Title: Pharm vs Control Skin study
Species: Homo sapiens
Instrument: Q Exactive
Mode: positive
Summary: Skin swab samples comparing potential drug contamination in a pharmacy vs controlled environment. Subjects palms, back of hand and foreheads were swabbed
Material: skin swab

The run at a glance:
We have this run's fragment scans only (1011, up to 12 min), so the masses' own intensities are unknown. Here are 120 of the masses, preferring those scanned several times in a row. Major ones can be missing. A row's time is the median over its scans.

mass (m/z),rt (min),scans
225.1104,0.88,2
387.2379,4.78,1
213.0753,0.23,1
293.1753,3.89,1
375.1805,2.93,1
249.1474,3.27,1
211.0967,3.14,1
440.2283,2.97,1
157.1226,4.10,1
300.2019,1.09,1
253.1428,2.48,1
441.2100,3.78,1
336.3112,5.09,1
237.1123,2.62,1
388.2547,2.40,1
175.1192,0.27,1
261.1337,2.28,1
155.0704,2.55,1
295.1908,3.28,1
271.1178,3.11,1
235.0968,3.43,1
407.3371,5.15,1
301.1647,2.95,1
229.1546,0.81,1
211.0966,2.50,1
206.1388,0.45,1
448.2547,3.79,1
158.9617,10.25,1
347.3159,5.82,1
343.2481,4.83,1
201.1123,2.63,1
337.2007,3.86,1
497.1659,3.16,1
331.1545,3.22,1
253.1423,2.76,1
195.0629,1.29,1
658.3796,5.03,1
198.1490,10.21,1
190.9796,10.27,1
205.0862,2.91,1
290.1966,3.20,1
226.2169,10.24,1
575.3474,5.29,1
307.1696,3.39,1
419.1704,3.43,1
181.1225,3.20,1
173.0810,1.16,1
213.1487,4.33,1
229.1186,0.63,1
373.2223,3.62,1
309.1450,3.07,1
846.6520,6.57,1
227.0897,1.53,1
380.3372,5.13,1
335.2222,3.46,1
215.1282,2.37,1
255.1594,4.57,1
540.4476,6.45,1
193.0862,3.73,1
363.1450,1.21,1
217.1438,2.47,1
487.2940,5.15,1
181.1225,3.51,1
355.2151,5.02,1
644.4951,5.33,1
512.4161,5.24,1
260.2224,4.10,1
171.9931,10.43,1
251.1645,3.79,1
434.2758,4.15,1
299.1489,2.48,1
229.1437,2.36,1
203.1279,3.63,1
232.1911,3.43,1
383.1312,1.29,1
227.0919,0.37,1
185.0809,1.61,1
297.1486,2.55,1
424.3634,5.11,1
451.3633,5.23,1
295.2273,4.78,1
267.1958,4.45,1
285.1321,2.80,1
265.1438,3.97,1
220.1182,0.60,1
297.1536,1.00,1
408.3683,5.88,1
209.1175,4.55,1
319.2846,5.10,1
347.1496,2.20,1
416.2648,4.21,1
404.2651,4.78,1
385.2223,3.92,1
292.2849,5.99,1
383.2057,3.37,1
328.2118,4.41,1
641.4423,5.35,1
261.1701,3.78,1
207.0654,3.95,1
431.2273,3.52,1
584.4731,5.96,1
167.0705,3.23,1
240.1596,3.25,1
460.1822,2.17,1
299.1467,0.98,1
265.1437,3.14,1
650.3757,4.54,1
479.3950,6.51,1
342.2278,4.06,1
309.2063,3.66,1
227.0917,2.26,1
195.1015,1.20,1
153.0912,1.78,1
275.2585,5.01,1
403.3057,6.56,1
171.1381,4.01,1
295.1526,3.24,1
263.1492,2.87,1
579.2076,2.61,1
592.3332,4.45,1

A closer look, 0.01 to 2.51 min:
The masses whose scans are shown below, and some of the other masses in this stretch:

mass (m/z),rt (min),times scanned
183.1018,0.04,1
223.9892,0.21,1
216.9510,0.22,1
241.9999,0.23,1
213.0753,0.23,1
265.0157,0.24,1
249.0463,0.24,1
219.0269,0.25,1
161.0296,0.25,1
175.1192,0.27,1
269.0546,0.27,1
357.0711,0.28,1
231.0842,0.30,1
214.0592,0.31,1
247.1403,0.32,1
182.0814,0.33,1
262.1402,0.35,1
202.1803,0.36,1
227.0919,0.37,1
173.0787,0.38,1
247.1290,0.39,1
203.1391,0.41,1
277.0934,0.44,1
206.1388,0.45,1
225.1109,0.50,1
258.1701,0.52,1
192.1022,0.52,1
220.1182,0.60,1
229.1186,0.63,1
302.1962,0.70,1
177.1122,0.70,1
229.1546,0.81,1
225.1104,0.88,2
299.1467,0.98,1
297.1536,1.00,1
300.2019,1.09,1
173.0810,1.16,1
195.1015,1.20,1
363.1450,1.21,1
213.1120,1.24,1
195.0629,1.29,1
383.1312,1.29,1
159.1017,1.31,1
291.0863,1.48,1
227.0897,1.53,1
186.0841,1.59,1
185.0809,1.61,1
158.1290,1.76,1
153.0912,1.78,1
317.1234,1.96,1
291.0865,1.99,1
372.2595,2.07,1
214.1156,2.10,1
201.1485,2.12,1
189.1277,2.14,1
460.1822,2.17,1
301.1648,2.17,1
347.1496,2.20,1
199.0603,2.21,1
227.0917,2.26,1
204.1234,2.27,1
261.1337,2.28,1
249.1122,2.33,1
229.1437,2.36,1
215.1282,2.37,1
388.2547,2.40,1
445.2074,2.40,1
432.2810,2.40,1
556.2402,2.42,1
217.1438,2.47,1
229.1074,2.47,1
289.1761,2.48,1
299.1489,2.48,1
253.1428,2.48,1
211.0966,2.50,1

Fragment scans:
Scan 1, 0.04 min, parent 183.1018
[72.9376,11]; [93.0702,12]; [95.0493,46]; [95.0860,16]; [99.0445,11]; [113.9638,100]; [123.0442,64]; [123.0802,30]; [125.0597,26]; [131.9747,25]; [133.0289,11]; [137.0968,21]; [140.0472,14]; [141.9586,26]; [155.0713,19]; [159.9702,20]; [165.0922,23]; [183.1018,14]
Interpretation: Likely formula C10H14O3 ([M+H]+, ion C10H15O3+). Confidence 0.82.
Assigned peaks:
- 93.0702 C7H9+ (loss of C3H6O3)
- 95.0493 C6H7O+ (loss of C4H8O2)
- 95.0860 C7H11+ (loss of C3H4O3)
- 99.0445 C5H7O2+ (loss of C5H8O)
- 123.0442 C7H7O2+ (loss of C3H8O)
- 125.0597 C7H9O2+ (loss of C3H6O)
- 137.0968 C9H13O+ (loss of CH2O2)
- 140.0472 C7H8O3+•
- 155.0713 C8H11O3+ (loss of C2H4)
- 165.0922 C10H13O2+ (loss of H2O)
- 183.1018 C10H15O3+ precursor

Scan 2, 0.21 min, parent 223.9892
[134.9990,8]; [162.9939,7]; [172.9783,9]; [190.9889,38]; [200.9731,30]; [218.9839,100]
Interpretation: Likely metal adduct ion. Confidence 0.58.

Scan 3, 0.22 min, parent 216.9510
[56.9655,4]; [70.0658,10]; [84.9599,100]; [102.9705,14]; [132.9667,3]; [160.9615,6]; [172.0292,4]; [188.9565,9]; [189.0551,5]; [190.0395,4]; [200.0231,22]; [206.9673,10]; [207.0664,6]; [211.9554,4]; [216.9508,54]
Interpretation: Likely inorganic or metal-containing ion. Confidence 0.80.

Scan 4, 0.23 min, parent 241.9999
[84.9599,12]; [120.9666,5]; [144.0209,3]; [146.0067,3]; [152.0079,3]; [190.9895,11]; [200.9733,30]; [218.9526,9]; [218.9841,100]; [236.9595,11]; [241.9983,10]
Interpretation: Likely inorganic or metal-containing ion. Confidence 0.80.

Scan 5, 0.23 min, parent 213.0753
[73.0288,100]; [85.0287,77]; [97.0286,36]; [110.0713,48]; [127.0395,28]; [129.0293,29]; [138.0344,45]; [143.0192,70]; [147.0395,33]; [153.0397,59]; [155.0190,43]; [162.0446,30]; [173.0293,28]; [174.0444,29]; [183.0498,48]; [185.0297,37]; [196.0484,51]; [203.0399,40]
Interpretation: Tentative composition C6H14KN4O2+. Another ion of the same compound would help confirm this. Much of the strong signal is not assigned to this ion.

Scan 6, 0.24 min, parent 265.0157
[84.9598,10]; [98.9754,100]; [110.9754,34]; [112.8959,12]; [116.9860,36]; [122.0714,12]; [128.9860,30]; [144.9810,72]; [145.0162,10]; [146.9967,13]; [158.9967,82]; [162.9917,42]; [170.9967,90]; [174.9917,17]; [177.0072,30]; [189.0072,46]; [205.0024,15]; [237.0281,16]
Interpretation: Reads as calcium adduct ion (CaC12H10O3Na+). Confidence 0.73.

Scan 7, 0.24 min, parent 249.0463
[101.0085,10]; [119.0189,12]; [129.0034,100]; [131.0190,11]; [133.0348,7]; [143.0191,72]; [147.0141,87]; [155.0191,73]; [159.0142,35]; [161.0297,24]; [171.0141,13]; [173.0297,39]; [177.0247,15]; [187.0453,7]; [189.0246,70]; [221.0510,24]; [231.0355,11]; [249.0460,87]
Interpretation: Precursor loses H2O to 231.0355, CO to 221.0510, C2H4O2 to 189.0246. No confident formula. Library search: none.

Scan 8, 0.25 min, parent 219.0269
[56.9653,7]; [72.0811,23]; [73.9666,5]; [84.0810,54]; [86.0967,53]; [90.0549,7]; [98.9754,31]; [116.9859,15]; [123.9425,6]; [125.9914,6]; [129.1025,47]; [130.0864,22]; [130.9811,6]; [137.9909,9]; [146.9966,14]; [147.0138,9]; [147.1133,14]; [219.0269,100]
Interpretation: Small ions: 90.0549 C3H8NO2+. No confident formula. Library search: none.

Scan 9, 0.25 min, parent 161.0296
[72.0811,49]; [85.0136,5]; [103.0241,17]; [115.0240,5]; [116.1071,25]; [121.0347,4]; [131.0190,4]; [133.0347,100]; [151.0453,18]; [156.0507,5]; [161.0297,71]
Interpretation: Reads as magnesium adduct ion (MgC4H9O5+). A better scan would help confirm this. Confidence 0.92.

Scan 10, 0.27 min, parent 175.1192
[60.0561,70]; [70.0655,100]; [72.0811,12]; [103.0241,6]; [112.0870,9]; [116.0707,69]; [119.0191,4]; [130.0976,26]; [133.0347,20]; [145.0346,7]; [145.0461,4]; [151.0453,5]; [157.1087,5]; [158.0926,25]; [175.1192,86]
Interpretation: Neutral formula C6H14N4O2 ([M+H]+); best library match Arginine, SMILES N=C(N)NCCCC(N)C(=O)O. (Organic acids and derivatives > Carboxylic acids and derivatives).
Assigned peaks:
- 70.0655 C4H8N+ (loss of C2H7N3O2)
- 72.0811 C4H10N+ (loss of C2H5N3O2)
- 112.0870 C5H10N3+ (loss of CH5NO2)
- 116.0707 C5H10NO2+ (*CCCC(N)C(=O)O)
- 130.0976 C5H12N3O+ (loss of CH3NO)
- 157.1087 C6H13N4O+ (loss of H2O)
- 158.0926 C6H12N3O2+ (loss of NH3)
- 175.1192 C6H15N4O2+ precursor

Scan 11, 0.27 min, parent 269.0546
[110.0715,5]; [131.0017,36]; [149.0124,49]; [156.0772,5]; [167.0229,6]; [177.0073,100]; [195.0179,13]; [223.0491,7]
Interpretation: Likely metal adduct ion. Confidence 0.77.

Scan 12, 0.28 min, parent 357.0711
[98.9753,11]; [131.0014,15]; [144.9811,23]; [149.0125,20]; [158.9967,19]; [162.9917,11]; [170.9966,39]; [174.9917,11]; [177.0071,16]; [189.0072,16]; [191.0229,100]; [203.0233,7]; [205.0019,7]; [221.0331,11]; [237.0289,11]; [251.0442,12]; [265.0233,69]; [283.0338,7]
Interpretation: Likely metal adduct ion. Confidence 0.77.

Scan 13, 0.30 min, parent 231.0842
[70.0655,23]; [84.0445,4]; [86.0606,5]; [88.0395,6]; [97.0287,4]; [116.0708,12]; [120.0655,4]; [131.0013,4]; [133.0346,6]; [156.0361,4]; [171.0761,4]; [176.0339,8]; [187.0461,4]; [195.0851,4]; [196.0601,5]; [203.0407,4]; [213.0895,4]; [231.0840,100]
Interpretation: Small ions: 120.0655 C4H10NO3+, 88.0395 C3H6NO2+, 86.0606 C4H8NO+, 84.0445 C4H6NO+, 70.0655 C4H8N+. Often a marker: 84.0445 (glutamate or glutamine fragment), 70.0655 (proline immonium); isomers are possible. No confident formula. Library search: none.

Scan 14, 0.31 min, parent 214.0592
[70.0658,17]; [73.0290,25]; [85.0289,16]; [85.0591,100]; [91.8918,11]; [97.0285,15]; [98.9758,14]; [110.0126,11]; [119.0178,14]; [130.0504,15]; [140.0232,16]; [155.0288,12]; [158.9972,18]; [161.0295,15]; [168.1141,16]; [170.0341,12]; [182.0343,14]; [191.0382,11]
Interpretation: Ion formula C6H13KN3O3+; adduct and structure open. Another ion of the same compound would help confirm this. Much of the strong signal is not assigned to this ion.

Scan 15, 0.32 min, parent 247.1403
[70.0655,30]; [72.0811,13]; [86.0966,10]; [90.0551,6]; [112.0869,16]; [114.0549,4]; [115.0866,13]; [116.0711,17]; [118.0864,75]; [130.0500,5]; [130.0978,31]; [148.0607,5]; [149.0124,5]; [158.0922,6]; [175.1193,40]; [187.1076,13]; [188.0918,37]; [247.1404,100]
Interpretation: Likely formula C9H18N4O4 ([M+H]+, ion C9H19N4O4+). Confidence 0.92. Likely class: Carboxylic acids and derivatives.
Candidates for C9H18N4O4 [M+H]+, with the chance of each:
- CC(O)C(=O)NC(CCCNC(=N)N)C(=O)O (in silico): 13%
- not listed: 87%
Assigned peaks:
- 70.0655 C4H8N+ (loss of C5H11N3O4)
- 72.0811 C4H10N+ (loss of C5H9N3O4)
- 86.0966 C5H12N+ (loss of C4H7N3O4)
- 90.0551 C3H8NO2+ (loss of C6H11N3O2)
- 112.0869 C5H10N3+ (loss of C4H9NO4)
- 114.0549 C5H8NO2+ (loss of C4H11N3O2)
- 115.0866 C5H11N2O+ (loss of C4H8N2O3)
- 116.0711 C5H10NO2+ (loss of C4H9N3O2)
- 118.0864 C5H12NO2+ (loss of C4H7N3O2)
- 130.0500 C5H8NO3+ (loss of C4H11N3O)
- 130.0978 C5H12N3O+ (loss of C4H7NO3)
- 148.0607 C5H10NO4+ (loss of C4H9N3)
- 158.0922 C6H12N3O2+ (loss of C3H7NO2)
- 175.1193 C6H15N4O2+ (loss of C3H4O2)
- 187.1076 C8H15N2O3+ (loss of CH4N2O)
- 188.0918 C8H14NO4+ (loss of CH5N3)
- 247.1404 C9H19N4O4+ precursor

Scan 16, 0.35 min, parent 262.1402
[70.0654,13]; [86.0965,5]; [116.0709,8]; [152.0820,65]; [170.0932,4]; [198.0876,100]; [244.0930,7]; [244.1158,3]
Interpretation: Tentative composition C10H20N3O5+. Another ion of the same compound would help confirm this. Confidence 0.56.
Assigned peaks:
- 70.0654 C4H8N+ (loss of C6H12N2O5)
- 86.0965 C5H12N+ (loss of C5H8N2O5)
- 116.0709 C5H10NO2+ (loss of C5H10N2O3)
- 152.0820 C7H10N3O+
- 198.0876 C8H12N3O3+

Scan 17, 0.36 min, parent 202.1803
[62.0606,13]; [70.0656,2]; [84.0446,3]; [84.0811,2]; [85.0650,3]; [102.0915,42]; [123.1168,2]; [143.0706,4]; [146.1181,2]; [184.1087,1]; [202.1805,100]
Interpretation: Tentative: 4-Hydroxy-1-(2-hydroxyethyl)-2,2,6,6-tetramethylpiperidine (C11H23NO2, [M+H]+), CC1(C)CC(O)CC(C)(C)N1CCO, or a close isomer.
Assigned peaks:
- 62.0606 C2H8NO+ (loss of C9H16O)
- 84.0811 C5H10N+ (loss of C6H14O2)
- 85.0650 C5H9O+ (loss of C6H15NO)
- 102.0915 C5H12NO+ (loss of C6H12O)
- 123.1168 C9H15+
- 146.1181 C7H16NO2+ (loss of C4H8)
- 202.1805 C11H24NO2+ precursor

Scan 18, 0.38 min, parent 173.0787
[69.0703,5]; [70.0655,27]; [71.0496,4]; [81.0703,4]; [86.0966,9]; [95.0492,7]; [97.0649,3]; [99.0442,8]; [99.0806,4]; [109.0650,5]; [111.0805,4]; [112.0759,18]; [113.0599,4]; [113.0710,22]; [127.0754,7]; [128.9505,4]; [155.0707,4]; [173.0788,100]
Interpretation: Small ions: 113.0710 C5H9N2O+, 99.0442 C5H7O2+, 70.0655 C4H8N+. Often a marker: 70.0655 (proline immonium); isomers are possible. No confident formula. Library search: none.

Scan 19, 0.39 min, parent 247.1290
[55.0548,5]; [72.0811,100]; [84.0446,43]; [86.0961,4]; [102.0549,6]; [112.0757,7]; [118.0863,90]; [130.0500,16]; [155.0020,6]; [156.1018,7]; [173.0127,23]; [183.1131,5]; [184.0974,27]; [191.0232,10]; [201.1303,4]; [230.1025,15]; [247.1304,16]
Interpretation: [M+H]+ of C10H18N2O5; best candidate, uncertain: gamma-glutamylvaline, CC(C)C(NC(=O)CCC(N)C(=O)O)C(=O)O. Confidence 0.70. Likely class: Carboxylic acids and derivatives.
Candidates for C10H18N2O5 [M+H]+, with the chance of each:
- gamma-glutamylvaline, CC(C)C(NC(=O)CCC(N)C(=O)O)C(=O)O: 70%
- 2-amino-5-[[(1S)-1-carboxybutyl]amino]-5-oxopentanoic acid, CCCC(NC(=O)CCC(N)C(=O)O)C(=O)O: 4%
- not listed: 26%
Assigned peaks:
- 55.0548 C4H7+ (loss of C6H12N2O5)
- 72.0811 C4H10N+ (loss of C6H9NO5)
- 84.0446 C4H6NO+ (loss of C6H13NO4)
- 102.0549 C4H8NO2+ (loss of C6H11NO3)
- 112.0757 C6H10NO+ (loss of C4H9NO4)
- 118.0863 C5H12NO2+ (loss of C5H7NO3)
- 130.0500 C5H8NO3+ (loss of C5H11NO2)
- 156.1018 C8H14NO2+ (loss of C2H5NO3)
- 183.1131 C9H15N2O2+ (loss of CH2O2 + H2O)
- 184.0974 C9H14NO3+ (loss of CH5NO2)
- 230.1025 C10H16NO5+ (loss of NH3)
- 247.1304 C10H19N2O5+ precursor

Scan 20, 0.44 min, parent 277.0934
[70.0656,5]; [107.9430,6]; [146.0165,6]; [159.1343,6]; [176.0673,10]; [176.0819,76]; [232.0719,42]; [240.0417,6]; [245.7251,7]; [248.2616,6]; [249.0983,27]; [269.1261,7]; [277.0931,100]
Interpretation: Ion formula C12H13N4O4+; adduct and structure open. Confidence 1.00.
Assigned peaks:
- 70.0656 C4H8N+
- 176.0819 C9H10N3O+ (loss of C3H3NO3)
- 232.0719 C11H10N3O3+ (loss of CH3NO)
- 249.0983 C11H13N4O3+ (loss of CO)
- 277.0931 C12H13N4O4+ precursor

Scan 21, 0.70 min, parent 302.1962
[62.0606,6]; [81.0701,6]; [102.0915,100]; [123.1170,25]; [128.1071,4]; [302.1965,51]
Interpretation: [M+H]+ of C15H27NO5; best candidate, uncertain: CC1(C)CC(OC(=O)CCC(=O)O)CC(C)(C)N1CCO. Confidence 0.65.
Candidates for C15H27NO5 [M+H]+, with the chance of each:
- CC1(C)CC(OC(=O)CCC(=O)O)CC(C)(C)N1CCO: 65%
- CC1(C)CC(O)CC(C)(C)N1CCOC(=O)CCC(=O)O: 5%
- CCON1C(C)(C)CC(OC(=O)CCC(=O)O)CC1(C)C: 4%
- CC(O)N1C(C)(C)CC(OC(=O)CCC(=O)O)CC1(C)C: 3%
- not listed: 23%
Assigned peaks:
- 62.0606 C2H8NO+
- 81.0701 C6H9+
- 102.0915 C5H12NO+
- 123.1170 C9H15+ (loss of C6H13NO5)
- 128.1071 C7H14NO+ (loss of C8H14O4)
- 302.1965 C15H28NO5+ precursor

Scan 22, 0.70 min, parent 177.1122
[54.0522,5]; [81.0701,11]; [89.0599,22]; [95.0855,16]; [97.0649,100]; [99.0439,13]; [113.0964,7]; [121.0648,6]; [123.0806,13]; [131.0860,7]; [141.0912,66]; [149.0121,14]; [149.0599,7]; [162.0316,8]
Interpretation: Likely formula C8H16O4 ([M+H]+, ion C8H17O4+). Confidence 0.93.
Candidates for C8H16O4 [M+H]+, with the chance of each:
- CC(O)C1(O)CCC(O)OC1C (in silico): 8%
- 2,3-Dihydropyrenophorolic acid, CC(O)CCC(O)CCC(=O)O: 4%
- not listed: 88%
Assigned peaks:
- 81.0701 C6H9+
- 89.0599 C4H9O2+ (loss of C4H8O2)
- 95.0855 C7H11+
- 97.0649 C6H9O+
- 99.0439 C5H7O2+
- 113.0964 C7H13O+ (loss of CH2O2 + H2O)
- 141.0912 C8H13O2+ (loss of 2 H2O)

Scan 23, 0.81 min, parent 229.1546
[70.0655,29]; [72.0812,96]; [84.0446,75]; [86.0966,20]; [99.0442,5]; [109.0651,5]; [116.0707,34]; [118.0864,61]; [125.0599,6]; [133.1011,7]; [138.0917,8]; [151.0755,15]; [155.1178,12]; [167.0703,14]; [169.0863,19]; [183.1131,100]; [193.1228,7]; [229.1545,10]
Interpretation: Likely formula C11H20N2O3 ([M+H]+, ion C11H21N2O3+). Confidence 0.86. Likely class: Carboxylic acids and derivatives.
Assigned peaks:
- 70.0655 C4H8N+ (loss of C7H13NO3)
- 72.0812 C4H10N+ (loss of C7H11NO3)
- 84.0446 C4H6NO+ (loss of C7H15NO2)
- 86.0966 C5H12N+ (loss of C6H9NO3)
- 99.0442 C5H7O2+ (loss of C6H14N2O)
- 109.0651 C7H9O+ (loss of C4H12N2O2)
- 116.0707 C5H10NO2+ (loss of C6H11NO)
- 118.0864 C5H12NO2+ (loss of C6H9NO)
- 125.0599 C7H9O2+ (loss of C4H12N2O)
- 133.1011 C10H13+
- 138.0917 C8H12NO+ (loss of C3H9NO2)
- 151.0755 C9H11O2+
- 155.1178 C8H15N2O+ (loss of C3H6O2)
- 169.0863 C9H13O3+ (loss of C2H8N2)
- 183.1131 C9H15N2O2+ (loss of C2H6O)
- 229.1545 C11H21N2O3+ precursor

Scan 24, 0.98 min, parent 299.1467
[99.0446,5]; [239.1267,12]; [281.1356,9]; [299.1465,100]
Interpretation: Likely formula C13H24O6 ([M+Na]+, ion C13H24NaO6+). Confidence 0.94.
Assigned peaks:
- 99.0446 C5H7O2+
- 239.1267 C11H20NaO4+ (loss of C2H4O2)
- 281.1356 C13H22NaO5+ (loss of H2O)
- 299.1465 C13H24NaO6+ precursor

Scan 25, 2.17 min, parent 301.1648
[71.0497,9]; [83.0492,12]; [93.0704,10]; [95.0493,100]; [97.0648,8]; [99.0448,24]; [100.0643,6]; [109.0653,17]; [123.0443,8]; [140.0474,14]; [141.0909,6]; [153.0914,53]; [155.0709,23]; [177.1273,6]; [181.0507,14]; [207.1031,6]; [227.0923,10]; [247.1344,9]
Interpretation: Tentative composition C15H25O6+. Confidence 0.86.
Candidates for C15H24O6 [M+H]+, with the chance of each:
- CC=COC1C(C2COC(C)(C)O2)OC2OC(C)(C)OC21: 8%
- C=CCOC1C(C2COC(C)(C)O2)OC2OC(C)(C)OC21: 6%
- CCOC(=O)CC1OC2CC3OCCCC3OC2CC1O: 4%
- not listed: 82%
Assigned peaks:
- 71.0497 C4H7O+
- 83.0492 C5H7O+
- 93.0704 C7H9+
- 95.0493 C6H7O+
- 97.0648 C6H9O+
- 99.0448 C5H7O2+
- 109.0653 C7H9O+ (loss of C8H16O5)
- 123.0443 C7H7O2+ (loss of C8H18O4)
- 140.0474 C7H8O3+•
- 141.0909 C8H13O2+ (loss of C7H12O4)
- 153.0914 C9H13O2+ (loss of C6H12O4)
- 155.0709 C8H11O3+ (loss of C7H14O3)
- 177.1273 C12H17O+ (loss of C3H8O5)
- 227.0923 C11H15O5+ (loss of C4H10O)

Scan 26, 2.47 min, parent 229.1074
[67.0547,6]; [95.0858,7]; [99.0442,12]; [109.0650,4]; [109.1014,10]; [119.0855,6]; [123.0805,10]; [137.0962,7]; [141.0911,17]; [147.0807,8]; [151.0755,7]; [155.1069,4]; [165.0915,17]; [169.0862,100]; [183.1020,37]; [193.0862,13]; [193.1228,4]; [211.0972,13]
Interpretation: Likely formula C11H16O5 ([M+H]+, ion C11H17O5+). Confidence 0.91.
Assigned peaks:
- 67.0547 C5H7+ (loss of C6H10O5)
- 95.0858 C7H11+ (loss of C4H6O5)
- 99.0442 C5H7O2+ (loss of C6H10O3)
- 109.0650 C7H9O+ (loss of C4H8O4)
- 109.1014 C8H13+ (loss of C3H4O5)
- 119.0855 C9H11+ (loss of C2H6O5)
- 137.0962 C9H13O+ (loss of C2H4O4)
- 141.0911 C8H13O2+ (loss of C3H4O3)
- 147.0807 C10H11O+
- 151.0755 C9H11O2+ (loss of C2H6O3)
- 155.1069 C9H15O2+ (loss of C2H2O3)
- 165.0915 C10H13O2+ (loss of CH2O2 + H2O)
- 169.0862 C9H13O3+ (loss of C2H4O2)
- 183.1020 C10H15O3+ (loss of CH2O2)
- 193.0862 C11H13O3+ (loss of 2 H2O)
- 211.0972 C11H15O4+ (loss of H2O)

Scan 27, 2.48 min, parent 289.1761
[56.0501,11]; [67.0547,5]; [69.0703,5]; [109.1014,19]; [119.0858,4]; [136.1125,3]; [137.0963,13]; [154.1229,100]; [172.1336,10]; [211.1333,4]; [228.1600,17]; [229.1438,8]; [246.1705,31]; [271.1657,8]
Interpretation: Likely formula C13H24N2O5 ([M+H]+, ion C13H25N2O5+). Confidence 0.92.
Assigned peaks:
- 56.0501 C3H6N+
- 67.0547 C5H7+
- 69.0703 C5H9+
- 109.1014 C8H13+ (loss of C5H12N2O5)
- 119.0858 C9H11+
- 137.0963 C9H13O+ (loss of C4H12N2O4)
- 154.1229 C9H16NO+ (loss of C4H9NO4)
- 172.1336 C9H18NO2+ (loss of C4H7NO3)
- 228.1600 C12H22NO3+ (loss of CH3NO2)
- 229.1438 C12H21O4+ (loss of CH4N2O)
- 246.1705 C12H24NO4+ (loss of HNCO)
- 271.1657 C13H23N2O4+ (loss of H2O)

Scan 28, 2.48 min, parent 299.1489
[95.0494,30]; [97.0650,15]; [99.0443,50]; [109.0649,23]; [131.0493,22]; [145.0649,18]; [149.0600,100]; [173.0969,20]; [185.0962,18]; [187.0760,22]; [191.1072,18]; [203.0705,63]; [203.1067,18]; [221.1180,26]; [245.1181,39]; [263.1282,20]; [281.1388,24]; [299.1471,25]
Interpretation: Tentative composition C15H23O6+. Confidence 0.57.
Assigned peaks:
- 95.0494 C6H7O+
- 97.0650 C6H9O+
- 99.0443 C5H7O2+
- 109.0649 C7H9O+ (loss of C8H14O5)
- 131.0493 C9H7O+
- 145.0649 C10H9O+
- 149.0600 C9H9O2+ (loss of C6H14O4)
- 173.0969 C12H13O+
- 185.0962 C13H13O+
- 187.0760 C12H11O2+
- 191.1072 C12H15O2+ (loss of C3H8O4)
- 203.0705 C12H11O3+
- 203.1067 C13H15O2+
- 221.1180 C13H17O3+ (loss of C2H6O3)
- 245.1181 C15H17O3+ (loss of 3 H2O)
- 263.1282 C15H19O4+ (loss of 2 H2O)
- 281.1388 C15H21O5+ (loss of H2O)
- 299.1471 C15H23O6+ precursor

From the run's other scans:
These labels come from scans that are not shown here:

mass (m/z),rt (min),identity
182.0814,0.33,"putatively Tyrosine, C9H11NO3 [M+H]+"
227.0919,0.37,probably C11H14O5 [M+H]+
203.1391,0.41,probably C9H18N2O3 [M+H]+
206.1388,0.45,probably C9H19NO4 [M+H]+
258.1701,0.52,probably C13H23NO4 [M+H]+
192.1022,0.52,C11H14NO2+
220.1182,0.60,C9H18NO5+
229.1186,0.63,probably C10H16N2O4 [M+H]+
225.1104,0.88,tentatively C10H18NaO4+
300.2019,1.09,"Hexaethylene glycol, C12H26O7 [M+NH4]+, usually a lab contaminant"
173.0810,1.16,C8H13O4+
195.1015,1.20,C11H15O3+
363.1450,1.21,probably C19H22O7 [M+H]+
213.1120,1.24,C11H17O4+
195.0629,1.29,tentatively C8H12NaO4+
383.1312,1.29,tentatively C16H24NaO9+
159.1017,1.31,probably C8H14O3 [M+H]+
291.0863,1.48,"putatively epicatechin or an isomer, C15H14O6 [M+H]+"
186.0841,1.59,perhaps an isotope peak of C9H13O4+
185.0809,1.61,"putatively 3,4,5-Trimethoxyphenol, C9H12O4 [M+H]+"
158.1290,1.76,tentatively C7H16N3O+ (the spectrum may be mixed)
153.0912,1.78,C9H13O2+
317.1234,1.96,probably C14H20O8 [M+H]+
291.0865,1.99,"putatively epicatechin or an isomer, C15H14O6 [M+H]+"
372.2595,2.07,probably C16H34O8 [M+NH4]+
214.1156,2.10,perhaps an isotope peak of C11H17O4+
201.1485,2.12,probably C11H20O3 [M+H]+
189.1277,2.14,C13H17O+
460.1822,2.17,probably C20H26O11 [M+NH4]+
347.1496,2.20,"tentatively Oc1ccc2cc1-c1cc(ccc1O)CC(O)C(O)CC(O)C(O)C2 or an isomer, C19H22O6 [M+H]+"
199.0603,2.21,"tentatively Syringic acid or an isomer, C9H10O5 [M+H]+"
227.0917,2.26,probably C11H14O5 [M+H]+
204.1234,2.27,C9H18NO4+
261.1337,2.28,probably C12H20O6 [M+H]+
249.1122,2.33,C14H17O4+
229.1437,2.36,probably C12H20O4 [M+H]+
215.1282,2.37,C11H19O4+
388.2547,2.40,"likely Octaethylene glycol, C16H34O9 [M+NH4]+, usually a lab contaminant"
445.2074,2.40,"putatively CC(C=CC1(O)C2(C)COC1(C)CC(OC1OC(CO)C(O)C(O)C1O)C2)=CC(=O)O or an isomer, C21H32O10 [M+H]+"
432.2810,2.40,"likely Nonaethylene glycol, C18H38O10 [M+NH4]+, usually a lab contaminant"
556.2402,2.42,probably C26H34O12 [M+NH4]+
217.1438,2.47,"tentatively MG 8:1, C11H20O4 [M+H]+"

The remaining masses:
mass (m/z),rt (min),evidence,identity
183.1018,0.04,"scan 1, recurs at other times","probably C10H14O3 [M+H]+ (perhaps background, or a peak's tail)"
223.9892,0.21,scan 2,probably a metal adduct ion
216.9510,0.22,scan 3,probably an inorganic or metal-containing ion
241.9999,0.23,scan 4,probably an inorganic or metal-containing ion
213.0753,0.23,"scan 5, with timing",probably [M+K]+ of the molecule that gives 175.1192 (putatively Arginine)
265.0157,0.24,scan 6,probably a calcium adduct ion
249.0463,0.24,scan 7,unknown
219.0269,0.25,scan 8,unknown
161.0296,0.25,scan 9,probably a magnesium adduct ion
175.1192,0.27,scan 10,"putatively Arginine, C6H14N4O2 [M+H]+"
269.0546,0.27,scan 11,probably a metal adduct ion
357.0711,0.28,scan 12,probably a metal adduct ion
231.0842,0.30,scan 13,unknown
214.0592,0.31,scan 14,probably C6H13KN3O3+ (the spectrum may be mixed)
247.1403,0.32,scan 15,probably C9H18N4O4 [M+H]+
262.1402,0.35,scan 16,tentatively C10H20N3O5+
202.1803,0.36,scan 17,"tentatively 4-Hydroxy-1-(2-hydroxyethyl)-2,2,6,6-tetramethylpiperidine or an isomer, C11H23NO2 [M+H]+, usually a lab contaminant"
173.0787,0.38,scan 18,unknown
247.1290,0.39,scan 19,"tentatively gamma-glutamylvaline, C10H18N2O5 [M+H]+"
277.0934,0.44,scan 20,C12H13N4O4+
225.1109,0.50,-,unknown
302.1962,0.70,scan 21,"tentatively CC1(C)CC(OC(=O)CCC(=O)O)CC(C)(C)N1CCO, C15H27NO5 [M+H]+, usually a lab contaminant"
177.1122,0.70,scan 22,probably C8H16O4 [M+H]+
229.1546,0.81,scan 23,probably C11H20N2O3 [M+H]+
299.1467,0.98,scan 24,probably C13H24O6 [M+Na]+
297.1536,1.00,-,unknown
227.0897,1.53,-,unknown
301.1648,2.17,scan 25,tentatively C15H25O6+
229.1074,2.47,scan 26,probably C11H16O5 [M+H]+
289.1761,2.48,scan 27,probably C13H24N2O5 [M+H]+
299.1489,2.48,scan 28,tentatively C15H23O6+
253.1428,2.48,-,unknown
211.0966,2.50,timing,probably [M+H-H2O]+ of the molecule that gives 229.1074 (C11H16O5)

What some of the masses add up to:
- At 0.27 min, 2 masses probably come from one molecule, putatively Arginine (C6H14N4O2): 175.1192 [M+H]+ and 213.0753 [M+K]+.
- At 2.47 min, 2 masses probably come from one molecule, C11H16O5: 229.1074 [M+H]+ and 211.0966 [M+H-H2O]+.